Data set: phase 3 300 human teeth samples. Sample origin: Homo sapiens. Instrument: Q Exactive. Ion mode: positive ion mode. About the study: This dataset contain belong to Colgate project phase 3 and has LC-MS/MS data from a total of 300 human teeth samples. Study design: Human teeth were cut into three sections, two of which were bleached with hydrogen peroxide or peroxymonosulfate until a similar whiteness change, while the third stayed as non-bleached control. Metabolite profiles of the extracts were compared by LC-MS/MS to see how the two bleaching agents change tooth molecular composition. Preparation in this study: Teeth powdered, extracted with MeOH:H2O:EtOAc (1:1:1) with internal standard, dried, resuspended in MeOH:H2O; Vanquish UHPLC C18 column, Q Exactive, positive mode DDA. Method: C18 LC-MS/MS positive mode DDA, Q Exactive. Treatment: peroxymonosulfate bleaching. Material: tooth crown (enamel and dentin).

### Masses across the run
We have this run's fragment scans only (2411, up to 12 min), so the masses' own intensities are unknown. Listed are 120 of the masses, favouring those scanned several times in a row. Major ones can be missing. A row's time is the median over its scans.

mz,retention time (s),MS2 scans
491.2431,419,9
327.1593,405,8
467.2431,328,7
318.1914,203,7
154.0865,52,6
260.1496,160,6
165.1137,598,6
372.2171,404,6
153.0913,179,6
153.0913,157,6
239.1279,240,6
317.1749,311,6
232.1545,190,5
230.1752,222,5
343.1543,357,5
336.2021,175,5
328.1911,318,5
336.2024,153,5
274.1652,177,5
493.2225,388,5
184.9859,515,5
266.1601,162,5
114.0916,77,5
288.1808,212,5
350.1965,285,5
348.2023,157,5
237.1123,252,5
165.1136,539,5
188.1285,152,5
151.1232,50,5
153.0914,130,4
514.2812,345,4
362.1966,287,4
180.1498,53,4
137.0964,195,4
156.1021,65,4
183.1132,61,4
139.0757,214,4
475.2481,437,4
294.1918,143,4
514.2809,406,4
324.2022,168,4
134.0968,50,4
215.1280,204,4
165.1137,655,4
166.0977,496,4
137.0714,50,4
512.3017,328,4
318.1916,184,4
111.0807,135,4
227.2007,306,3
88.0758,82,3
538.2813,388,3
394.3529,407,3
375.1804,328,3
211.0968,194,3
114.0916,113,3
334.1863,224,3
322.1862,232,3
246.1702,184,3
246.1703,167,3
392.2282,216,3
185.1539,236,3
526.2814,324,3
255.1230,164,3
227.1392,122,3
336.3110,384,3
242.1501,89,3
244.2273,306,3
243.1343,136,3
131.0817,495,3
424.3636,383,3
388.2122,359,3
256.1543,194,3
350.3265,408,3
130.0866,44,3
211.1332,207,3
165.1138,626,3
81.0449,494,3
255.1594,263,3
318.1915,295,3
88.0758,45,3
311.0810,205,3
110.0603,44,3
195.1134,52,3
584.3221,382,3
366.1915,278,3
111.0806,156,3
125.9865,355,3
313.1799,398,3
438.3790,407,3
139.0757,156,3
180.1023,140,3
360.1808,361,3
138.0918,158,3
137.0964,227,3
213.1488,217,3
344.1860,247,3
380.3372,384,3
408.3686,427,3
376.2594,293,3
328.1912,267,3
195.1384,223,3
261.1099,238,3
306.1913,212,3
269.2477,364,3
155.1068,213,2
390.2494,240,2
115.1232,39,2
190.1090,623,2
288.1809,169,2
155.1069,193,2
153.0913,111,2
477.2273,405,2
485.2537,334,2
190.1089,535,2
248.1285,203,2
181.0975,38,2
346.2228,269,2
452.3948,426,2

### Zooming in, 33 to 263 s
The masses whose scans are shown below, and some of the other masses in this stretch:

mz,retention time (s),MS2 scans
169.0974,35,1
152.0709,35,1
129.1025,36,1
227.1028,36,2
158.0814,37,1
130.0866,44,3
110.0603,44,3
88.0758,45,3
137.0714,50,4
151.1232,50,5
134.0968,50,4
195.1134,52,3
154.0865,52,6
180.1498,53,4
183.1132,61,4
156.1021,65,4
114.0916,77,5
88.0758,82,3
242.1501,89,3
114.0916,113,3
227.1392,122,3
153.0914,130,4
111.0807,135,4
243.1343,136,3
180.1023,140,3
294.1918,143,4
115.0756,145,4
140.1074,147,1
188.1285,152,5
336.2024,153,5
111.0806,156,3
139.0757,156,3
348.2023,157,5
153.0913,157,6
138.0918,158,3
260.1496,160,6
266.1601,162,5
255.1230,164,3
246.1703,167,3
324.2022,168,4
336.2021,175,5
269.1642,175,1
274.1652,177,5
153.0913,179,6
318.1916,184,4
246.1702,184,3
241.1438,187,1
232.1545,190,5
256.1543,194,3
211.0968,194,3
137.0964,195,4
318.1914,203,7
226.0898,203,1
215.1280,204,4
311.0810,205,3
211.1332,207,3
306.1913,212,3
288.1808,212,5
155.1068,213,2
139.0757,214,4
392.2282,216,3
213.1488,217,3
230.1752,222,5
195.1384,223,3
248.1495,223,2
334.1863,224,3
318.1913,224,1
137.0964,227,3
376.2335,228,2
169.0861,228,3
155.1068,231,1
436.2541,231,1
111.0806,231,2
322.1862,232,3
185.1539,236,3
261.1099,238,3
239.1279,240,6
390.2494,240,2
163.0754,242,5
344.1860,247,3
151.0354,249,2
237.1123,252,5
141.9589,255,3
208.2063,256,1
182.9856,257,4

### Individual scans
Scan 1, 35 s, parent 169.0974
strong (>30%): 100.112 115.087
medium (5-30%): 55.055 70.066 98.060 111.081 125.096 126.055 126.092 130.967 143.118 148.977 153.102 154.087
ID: Ion formula C8H13N2O2+; adduct and structure open.
Peak assignments:
  126.092: C7H12NO+ (HNCO lost)
  126.055: C6H8NO2+ (C2H5N lost)
  115.087: C5H11N2O+ (C3H2O lost)
  111.081: C7H11O+ (CH2N2O lost)
  98.060: C5H8NO+ (C3H5NO lost)
  70.066: C4H8N+ (C4H5NO2 lost)
  55.055: C4H7+

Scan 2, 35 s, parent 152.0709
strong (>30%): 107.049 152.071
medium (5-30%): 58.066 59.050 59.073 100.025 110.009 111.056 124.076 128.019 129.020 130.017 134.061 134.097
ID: Ion formula C8H10NO2+; adduct and structure open.
Peak assignments:
  152.071: C8H10NO2+ precursor
  134.061: C8H8NO+ (H2O lost)
  124.076: C7H10NO+ (CO lost)
  107.049: C7H7O+ (CH3NO lost)
  59.050: C3H7O+ (C5H3NO lost)

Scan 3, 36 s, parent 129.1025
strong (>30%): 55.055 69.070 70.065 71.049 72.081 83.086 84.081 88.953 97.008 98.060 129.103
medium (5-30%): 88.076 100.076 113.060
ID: Ion formula C6H13N2O+; adduct and structure open.
Peak assignments:
  129.103: C6H13N2O+ precursor
  100.076: C5H10NO+ (CH3N lost)
  98.060: C5H8NO+ (CH5N lost)
  88.076: C4H10NO+ (C2H3N lost)
  84.081: C5H10N+ (CH3NO lost)
  72.081: C4H10N+ (C2H3NO lost)
  71.049: C4H7O+ (C2H6N2 lost)
  70.065: C4H8N+ (C2H5NO lost)
  69.070: C5H9+ (CH4N2O lost)
  55.055: C4H7+ (C2H6N2O lost)
Ranked candidates for C6H9NO [M+NH4]+:
  Cc1nc(C)c(C)o1 (12%)
  something else (88%)

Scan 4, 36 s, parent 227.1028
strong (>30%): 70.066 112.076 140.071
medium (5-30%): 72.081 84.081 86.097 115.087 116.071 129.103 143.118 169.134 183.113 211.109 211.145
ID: Ion C10H15N2O4+, likely [M+H]+ of C10H14N2O4; structure open. Likely class: Carboxylic acids and derivatives.
Peak assignments:
  183.113: C9H15N2O2+ (CO2 lost)
  143.118: C7H15N2O+ (C3O3 lost)
  140.071: C7H10NO2+ (C3H5NO2 lost)
  129.103: C6H13N2O+ (C4H2O3 lost)
  116.071: C5H10NO2+
  115.087: C5H11N2O+
  112.076: C6H10NO+
  86.097: C5H12N+
  84.081: C5H10N+
  72.081: C4H10N+
  70.066: C4H8N+

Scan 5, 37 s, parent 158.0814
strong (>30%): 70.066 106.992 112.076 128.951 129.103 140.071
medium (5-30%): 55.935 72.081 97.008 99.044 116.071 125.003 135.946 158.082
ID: Ion C7H12NO3+, likely [M+H]+ of C7H11NO3; structure open.
Peak assignments:
  158.082: C7H12NO3+ precursor
  140.071: C7H10NO2+ (H2O lost)
  116.071: C5H10NO2+ (C2H2O lost)
  112.076: C6H10NO+ (CH2O2 lost)
  99.044: C5H7O2+ (C2H5NO lost)
  72.081: C4H10N+ (C3H2O3 lost)
  70.066: C4H8N+ (C3H4O3 lost)
Ranked candidates for C7H11NO3 [M+H]+:
  N-acetylproline, CC(=O)N1CCCC1C(=O)O (46%)
  something else (54%)

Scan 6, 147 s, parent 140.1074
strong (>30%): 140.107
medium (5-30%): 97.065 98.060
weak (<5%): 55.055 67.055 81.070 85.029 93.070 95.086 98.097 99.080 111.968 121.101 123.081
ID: Ion formula C8H14NO+; adduct and structure open.
Peak assignments:
  140.107: C8H14NO+ precursor
  99.080: C6H11O+ (C2H3N lost)
  98.097: C6H12N+ (C2H2O lost)
  98.060: C5H8NO+ (C3H6 lost)
  97.065: C6H9O+ (C2H5N lost)
  95.086: C7H11+ (CH3NO lost)
  93.070: C7H9+ (CH5NO lost)
  81.070: C6H9+ (C2H5NO lost)
  67.055: C5H7+ (C3H7NO lost)
  55.055: C4H7+ (C4H7NO lost)

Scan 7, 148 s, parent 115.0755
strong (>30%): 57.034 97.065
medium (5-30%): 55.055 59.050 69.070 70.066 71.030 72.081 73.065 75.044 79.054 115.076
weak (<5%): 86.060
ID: Ion formula C6H11O2+; adduct and structure open.
Peak assignments:
  115.076: C6H11O2+ precursor
  97.065: C6H9O+ (H2O lost)
  79.054: C6H7+ (2 H2O lost)
  75.044: C3H7O2+ (C3H4 lost)
  73.065: C4H9O+ (C2H2O lost)
  69.070: C5H9+ (CH2O2 lost)
  59.050: C3H7O+ (C3H4O lost)
  57.034: C3H5O+ (C3H6O lost)
  55.055: C4H7+ (C2H4O2 lost)

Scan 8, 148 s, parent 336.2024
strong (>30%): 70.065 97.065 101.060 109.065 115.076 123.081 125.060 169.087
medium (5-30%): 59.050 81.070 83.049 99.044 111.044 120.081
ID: Ion formula C15H30NO7+; adduct and structure open.
Peak assignments:
  169.087: C9H13O3+
  125.060: C7H9O2+
  115.076: C6H11O2+
  111.044: C6H7O2+
  109.065: C7H9O+
  101.060: C5H9O2+
  99.044: C5H7O2+
  97.065: C6H9O+
  83.049: C5H7O+
  81.070: C6H9+
  59.050: C3H7O+

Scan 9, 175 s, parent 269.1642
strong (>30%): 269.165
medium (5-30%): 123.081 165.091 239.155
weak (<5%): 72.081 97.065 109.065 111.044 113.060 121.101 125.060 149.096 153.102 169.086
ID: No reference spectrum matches. No formula scored well. Low-mass fragments fit 153.102 C8H13N2O+, 149.096 C10H13O+, 121.101 C9H13+, 109.065 C7H9O+, 97.065 C6H9O+, 72.081 C4H10N+.

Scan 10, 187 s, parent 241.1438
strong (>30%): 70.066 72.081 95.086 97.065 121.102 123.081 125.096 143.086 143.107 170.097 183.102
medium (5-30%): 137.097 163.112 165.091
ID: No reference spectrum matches. No formula scored well. Precursor loses C6H10O4 to 95.086. Low-mass fragments fit 170.097 C12H12N+, 163.112 C11H15O+, 143.107 C8H15O2+, 137.097 C9H13O+, 125.096 C8H13O+, 121.102 C9H13+, 97.065 C6H9O+, 95.086 C7H11+, 72.081 C4H10N+, 70.066 C4H8N+. Often a marker: 70.066 (proline immonium); isomers are possible.

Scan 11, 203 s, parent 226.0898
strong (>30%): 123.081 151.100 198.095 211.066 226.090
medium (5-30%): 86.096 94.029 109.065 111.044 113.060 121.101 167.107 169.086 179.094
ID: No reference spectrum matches. Candidate ion formulas, none certain: C11H16NO2S+ 0.89. The first would be C11H15NO2S as [M+H]+. Under C11H16NO2S+: fragment formulas: 198.095 C10H16NOS+, 167.107 C10H15O2+, 121.101 C9H13+, 113.060 C6H9O2+, 111.044 C6H7O2+, 109.065 C7H9O+, 94.029 C5H4NO+, 86.096 C5H12N+. Precursor loses CO to 198.095.

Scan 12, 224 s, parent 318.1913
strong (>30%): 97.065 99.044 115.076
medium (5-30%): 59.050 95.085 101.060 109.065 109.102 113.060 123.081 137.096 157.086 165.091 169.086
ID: Ion C15H28NO6+, likely [M+NH4]+ of C15H24O6; structure open.
Peak assignments:
  169.086: C9H13O3+
  165.091: C10H13O2+
  157.086: C8H13O3+
  137.096: C9H13O+
  115.076: C6H11O2+
  113.060: C6H9O2+
  109.102: C8H13+
  109.065: C7H9O+
  101.060: C5H9O2+
  99.044: C5H7O2+
  97.065: C6H9O+
  95.085: C7H11+
  59.050: C3H7O+
Ranked candidates for C15H24O6 [M+NH4]+:
  CC=COC1C(C2COC(C)(C)O2)OC2OC(C)(C)OC21 (11%)
  something else (89%)

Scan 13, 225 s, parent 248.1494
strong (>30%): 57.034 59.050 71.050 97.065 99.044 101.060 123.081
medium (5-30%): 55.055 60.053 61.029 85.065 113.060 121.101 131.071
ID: Ion C11H22NO5+, likely [M+NH4]+ of C11H18O5; structure open.
Peak assignments:
  131.071: C6H11O3+
  121.101: C9H13+
  113.060: C6H9O2+
  101.060: C5H9O2+
  99.044: C5H7O2+
  97.065: C6H9O+
  85.065: C5H9O+
  71.050: C4H7O+
  61.029: C2H5O2+
  59.050: C3H7O+
  57.034: C3H5O+
  55.055: C4H7+

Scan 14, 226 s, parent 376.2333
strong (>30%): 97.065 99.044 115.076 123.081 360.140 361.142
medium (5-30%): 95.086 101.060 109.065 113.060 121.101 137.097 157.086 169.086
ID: Ion C18H34NO7+, likely [M+NH4]+ of C18H30O7; structure open.
Peak assignments:
  169.086: C9H13O3+
  157.086: C8H13O3+
  137.097: C9H13O+
  121.101: C9H13+
  115.076: C6H11O2+
  113.060: C6H9O2+
  109.065: C7H9O+
  101.060: C5H9O2+
  99.044: C5H7O2+
  97.065: C6H9O+
  95.086: C7H11+

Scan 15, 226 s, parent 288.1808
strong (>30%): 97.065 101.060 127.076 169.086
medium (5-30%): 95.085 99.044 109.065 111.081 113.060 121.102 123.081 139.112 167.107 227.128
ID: Ion C14H26NO5+, likely [M+NH4]+ of C14H22O5; structure open.
Peak assignments:
  227.128: C12H19O4+ (C2H7NO lost)
  169.086: C9H13O3+
  167.107: C10H15O2+
  139.112: C9H15O+
  127.076: C7H11O2+
  121.102: C9H13+
  113.060: C6H9O2+
  111.081: C7H11O+
  109.065: C7H9O+
  101.060: C5H9O2+
  99.044: C5H7O2+
  97.065: C6H9O+
  95.085: C7H11+

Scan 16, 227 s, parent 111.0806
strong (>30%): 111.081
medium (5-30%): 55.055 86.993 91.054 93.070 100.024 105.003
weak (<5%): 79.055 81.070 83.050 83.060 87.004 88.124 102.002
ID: Ion C7H11O+, likely [M+H]+ of C7H10O; structure open.
Peak assignments:
  111.081: C7H11O+ precursor
  93.070: C7H9+ (H2O lost)
  83.050: C5H7O+ (C2H4 lost)
  81.070: C6H9+ (CH2O lost)
  79.055: C6H7+ (CH4O lost)
  55.055: C4H7+ (C3H4O lost)
Ranked candidates:
  Cyclohexanecarboxylic acid, O=C(O)C1CCCCC1 as [M+H-H2O]+ (15%)
  cyclohexylidenemethanone, O=C=C1CCCCC1 as [M+H]+ (11%)
  something else (74%)

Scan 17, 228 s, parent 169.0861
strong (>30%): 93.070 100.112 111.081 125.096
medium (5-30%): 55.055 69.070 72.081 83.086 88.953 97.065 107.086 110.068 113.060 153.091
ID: Ion formula C9H13O3+; adduct and structure open.
Peak assignments:
  125.096: C8H13O+ (CO2 lost)
  113.060: C6H9O2+ (C3H4O lost)
  111.081: C7H11O+ (C2H2O2 lost)
  107.086: C8H11+ (CH2O3 lost)
  97.065: C6H9O+ (C3H4O2 lost)
  93.070: C7H9+ (C2H4O3 lost)
  83.086: C6H11+ (C3H2O3 lost)
  69.070: C5H9+
  55.055: C4H7+

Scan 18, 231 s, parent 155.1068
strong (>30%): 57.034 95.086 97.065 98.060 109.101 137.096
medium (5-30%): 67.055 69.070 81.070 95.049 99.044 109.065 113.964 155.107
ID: Ion C9H15O2+, likely [M+H]+ of C9H14O2; structure open.
Peak assignments:
  155.107: C9H15O2+ precursor
  137.096: C9H13O+ (H2O lost)
  109.101: C8H13+ (CH2O2 lost)
  109.065: C7H9O+ (C2H6O lost)
  99.044: C5H7O2+ (C4H8 lost)
  97.065: C6H9O+ (C3H6O lost)
  95.086: C7H11+ (C2H4O2 lost)
  95.049: C6H7O+ (C3H8O lost)
  81.070: C6H9+ (C3H6O2 lost)
  69.070: C5H9+ (C4H6O2 lost)
  67.055: C5H7+ (C4H8O2 lost)
  57.034: C3H5O+ (C6H10O lost)

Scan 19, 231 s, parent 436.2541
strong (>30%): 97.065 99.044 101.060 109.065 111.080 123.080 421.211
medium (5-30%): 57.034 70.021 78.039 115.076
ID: Ion C20H38NO9+, likely [M+NH4]+ of C20H34O9; structure open. This scan alone may not settle the call.
Peak assignments:
  115.076: C6H11O2+
  111.080: C7H11O+
  109.065: C7H9O+
  101.060: C5H9O2+
  99.044: C5H7O2+
  97.065: C6H9O+
  57.034: C3H5O+

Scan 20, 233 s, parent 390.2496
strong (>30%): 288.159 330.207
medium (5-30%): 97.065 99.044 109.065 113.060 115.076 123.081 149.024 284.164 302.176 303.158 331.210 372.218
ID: Ion formula probably C19H36NO7+. This scan alone may not settle the call.

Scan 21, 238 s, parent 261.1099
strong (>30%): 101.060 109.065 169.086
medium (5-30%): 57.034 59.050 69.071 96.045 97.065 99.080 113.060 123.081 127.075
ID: Ion C13H18NaO4+, likely [M+Na]+ of C13H18O4; structure open. This scan alone may not settle the call.
Peak assignments:
  169.086: C9H13O3+ (C4H5NaO lost)
  127.075: C7H11O2+
  113.060: C6H9O2+
  109.065: C7H9O+
  101.060: C5H9O2+
  99.080: C6H11O+
  97.065: C6H9O+
  69.071: C5H9+
  59.050: C3H7O+
  57.034: C3H5O+

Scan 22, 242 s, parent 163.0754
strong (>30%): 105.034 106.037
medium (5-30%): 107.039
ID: Ion formula probably C10H11O2+. May be an in-source fragment. Much of the strong signal is not assigned to this ion.

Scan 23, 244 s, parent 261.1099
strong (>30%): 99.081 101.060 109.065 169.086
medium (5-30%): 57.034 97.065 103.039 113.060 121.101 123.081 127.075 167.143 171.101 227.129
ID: Ion C13H18NaO4+, likely [M+Na]+ of C13H18O4; structure open. This scan alone may not settle the call.
Peak assignments:
  171.101: C9H15O3+ (C4H3NaO lost)
  169.086: C9H13O3+ (C4H5NaO lost)
  127.075: C7H11O2+
  121.101: C9H13+
  113.060: C6H9O2+
  109.065: C7H9O+
  103.039: C4H7O3+
  101.060: C5H9O2+
  99.081: C6H11O+
  97.065: C6H9O+
  57.034: C3H5O+

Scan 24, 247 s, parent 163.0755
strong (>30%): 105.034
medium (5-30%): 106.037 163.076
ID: Ion C10H11O2+, likely [M+H]+ of C10H10O2; structure open.
Peak assignments:
  163.076: C10H11O2+ precursor
  105.034: C7H5O+ (C3H6O lost)
Ranked candidates for C10H10O2 [M+H]+:
  Allyl benzoate, C=CCOC(=O)c1ccccc1 (13%)
  Benzoylacetone, CC(=O)CC(=O)c1ccccc1 (13%)
  1-(7-methoxycyclohepta-1,3,4,6-tetraen-1-yl)ethanone, COC1=CC=C=CC=C1C(C)=O (9%)
  something else (65%)

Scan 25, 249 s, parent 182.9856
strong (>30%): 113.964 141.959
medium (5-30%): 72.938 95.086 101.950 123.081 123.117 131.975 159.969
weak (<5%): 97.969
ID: Likely inorganic or metal-containing ion.

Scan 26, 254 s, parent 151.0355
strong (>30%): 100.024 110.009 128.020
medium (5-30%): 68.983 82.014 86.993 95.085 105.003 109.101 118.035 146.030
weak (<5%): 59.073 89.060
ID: Reads as magnesium adduct ion (MgC5H7N2O2+).

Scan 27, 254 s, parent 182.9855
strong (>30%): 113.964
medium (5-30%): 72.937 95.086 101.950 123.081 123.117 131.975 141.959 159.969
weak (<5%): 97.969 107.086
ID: Reads as iron adduct ion (FeC5H7N2O2+).

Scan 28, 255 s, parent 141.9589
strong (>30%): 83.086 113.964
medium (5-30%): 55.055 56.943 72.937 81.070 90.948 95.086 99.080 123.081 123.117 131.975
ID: Reads as iron adduct ion (FeC3H4NO2+).

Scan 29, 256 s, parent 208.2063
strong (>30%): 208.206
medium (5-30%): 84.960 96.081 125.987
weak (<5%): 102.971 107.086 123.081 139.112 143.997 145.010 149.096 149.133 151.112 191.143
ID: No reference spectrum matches. No formula scored well. Low-mass fragments fit 149.133 C11H17+, 107.086 C8H11+, 96.081 C6H10N+.

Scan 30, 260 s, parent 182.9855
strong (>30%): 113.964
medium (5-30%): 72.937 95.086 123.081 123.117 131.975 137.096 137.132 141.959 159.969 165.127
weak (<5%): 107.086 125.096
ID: Reads as iron adduct ion (FeC5H7N2O2+).

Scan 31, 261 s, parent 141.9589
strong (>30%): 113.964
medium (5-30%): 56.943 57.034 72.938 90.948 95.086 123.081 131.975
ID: Reads as iron adduct ion (FeC3H4NO2+).

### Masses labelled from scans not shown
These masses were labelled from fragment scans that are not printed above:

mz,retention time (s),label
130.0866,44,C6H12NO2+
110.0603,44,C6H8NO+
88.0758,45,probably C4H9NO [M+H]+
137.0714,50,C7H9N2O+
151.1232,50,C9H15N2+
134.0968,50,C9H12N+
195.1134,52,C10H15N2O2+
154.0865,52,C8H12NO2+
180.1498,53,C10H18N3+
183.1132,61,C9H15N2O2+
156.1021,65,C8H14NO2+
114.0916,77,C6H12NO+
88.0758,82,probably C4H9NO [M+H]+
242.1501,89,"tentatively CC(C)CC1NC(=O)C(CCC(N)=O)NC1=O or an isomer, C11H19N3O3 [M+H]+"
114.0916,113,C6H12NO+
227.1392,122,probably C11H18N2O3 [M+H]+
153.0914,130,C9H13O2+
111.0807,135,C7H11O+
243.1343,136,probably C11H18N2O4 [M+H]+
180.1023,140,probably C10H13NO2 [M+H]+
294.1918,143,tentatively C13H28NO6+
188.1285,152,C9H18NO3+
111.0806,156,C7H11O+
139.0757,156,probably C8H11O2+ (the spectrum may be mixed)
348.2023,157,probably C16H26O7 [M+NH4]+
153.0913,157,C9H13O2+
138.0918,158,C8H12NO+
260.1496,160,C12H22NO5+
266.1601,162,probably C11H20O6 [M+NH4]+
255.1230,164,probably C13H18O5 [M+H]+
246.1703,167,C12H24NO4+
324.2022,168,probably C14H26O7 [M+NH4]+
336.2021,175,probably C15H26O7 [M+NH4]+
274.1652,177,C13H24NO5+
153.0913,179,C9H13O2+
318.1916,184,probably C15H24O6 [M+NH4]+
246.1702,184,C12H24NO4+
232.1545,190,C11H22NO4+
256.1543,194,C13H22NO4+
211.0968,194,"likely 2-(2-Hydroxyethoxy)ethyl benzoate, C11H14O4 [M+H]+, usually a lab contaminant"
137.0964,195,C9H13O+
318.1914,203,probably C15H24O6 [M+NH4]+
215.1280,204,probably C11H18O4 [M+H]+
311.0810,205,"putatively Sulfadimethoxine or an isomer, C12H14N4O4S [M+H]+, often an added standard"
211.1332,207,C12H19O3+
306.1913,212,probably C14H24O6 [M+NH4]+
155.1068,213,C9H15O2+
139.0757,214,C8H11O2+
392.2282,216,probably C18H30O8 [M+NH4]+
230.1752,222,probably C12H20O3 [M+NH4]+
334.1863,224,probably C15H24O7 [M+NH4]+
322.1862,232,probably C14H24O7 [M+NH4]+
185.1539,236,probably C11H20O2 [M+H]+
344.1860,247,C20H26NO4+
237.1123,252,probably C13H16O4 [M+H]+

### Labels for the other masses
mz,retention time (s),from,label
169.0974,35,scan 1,C8H13N2O2+
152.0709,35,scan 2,C8H10NO2+
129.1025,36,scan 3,C6H13N2O+
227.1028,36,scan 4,probably C10H14N2O4 [M+H]+
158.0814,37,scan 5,probably C7H11NO3 [M+H]+
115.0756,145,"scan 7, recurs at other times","C6H11O2+ (perhaps background, or a peak's tail)"
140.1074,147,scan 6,C8H14NO+
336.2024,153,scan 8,C15H30NO7+
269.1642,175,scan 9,unknown
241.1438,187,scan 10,unknown
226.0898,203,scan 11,unknown
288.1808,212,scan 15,probably C14H22O5 [M+NH4]+
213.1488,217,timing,probably [M+H]+ of the molecule that gives 230.1752 (C12H20O3)
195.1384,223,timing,probably [M+H-H2O]+ of the molecule that gives 230.1752 (C12H20O3)
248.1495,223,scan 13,probably C11H18O5 [M+NH4]+
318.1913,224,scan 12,probably C15H24O6 [M+NH4]+
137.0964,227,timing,probably [M+H-H2O]+ of the molecule that gives 155.1068 (C9H14O2)
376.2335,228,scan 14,probably C18H30O7 [M+NH4]+
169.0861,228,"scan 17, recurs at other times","C9H13O3+ (perhaps background, or a peak's tail)"
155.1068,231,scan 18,probably C9H14O2 [M+H]+
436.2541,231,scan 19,probably C20H34O9 [M+NH4]+
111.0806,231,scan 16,probably C7H10O [M+H]+
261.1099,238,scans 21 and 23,probably C13H18O4 [M+Na]+
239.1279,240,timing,probably [M+H]+ of the molecule that gives 261.1099 (C13H18O4)
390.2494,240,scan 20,tentatively C19H36NO7+
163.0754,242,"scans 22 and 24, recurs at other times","probably C10H10O2 [M+H]+ (perhaps background, or a peak's tail)"
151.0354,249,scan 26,probably a magnesium adduct ion
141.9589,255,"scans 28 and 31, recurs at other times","probably an iron adduct ion (perhaps background, or a peak's tail)"
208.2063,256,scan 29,unknown
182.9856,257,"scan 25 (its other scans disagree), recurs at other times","probably an inorganic or metal-containing ion (perhaps background, or a peak's tail)"

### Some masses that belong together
- At 222 s, 3 masses probably come from one molecule, C12H20O3: 230.1752 [M+NH4]+, 213.1488 [M+H]+ and 195.1384 [M+H-H2O]+.
- At 231 s, 2 masses probably come from one molecule, C9H14O2: 155.1068 [M+H]+ and 137.0964 [M+H-H2O]+.
- At 238 s, 2 masses probably come from one molecule, C13H18O4: 261.1099 [M+Na]+ and 239.1279 [M+H]+.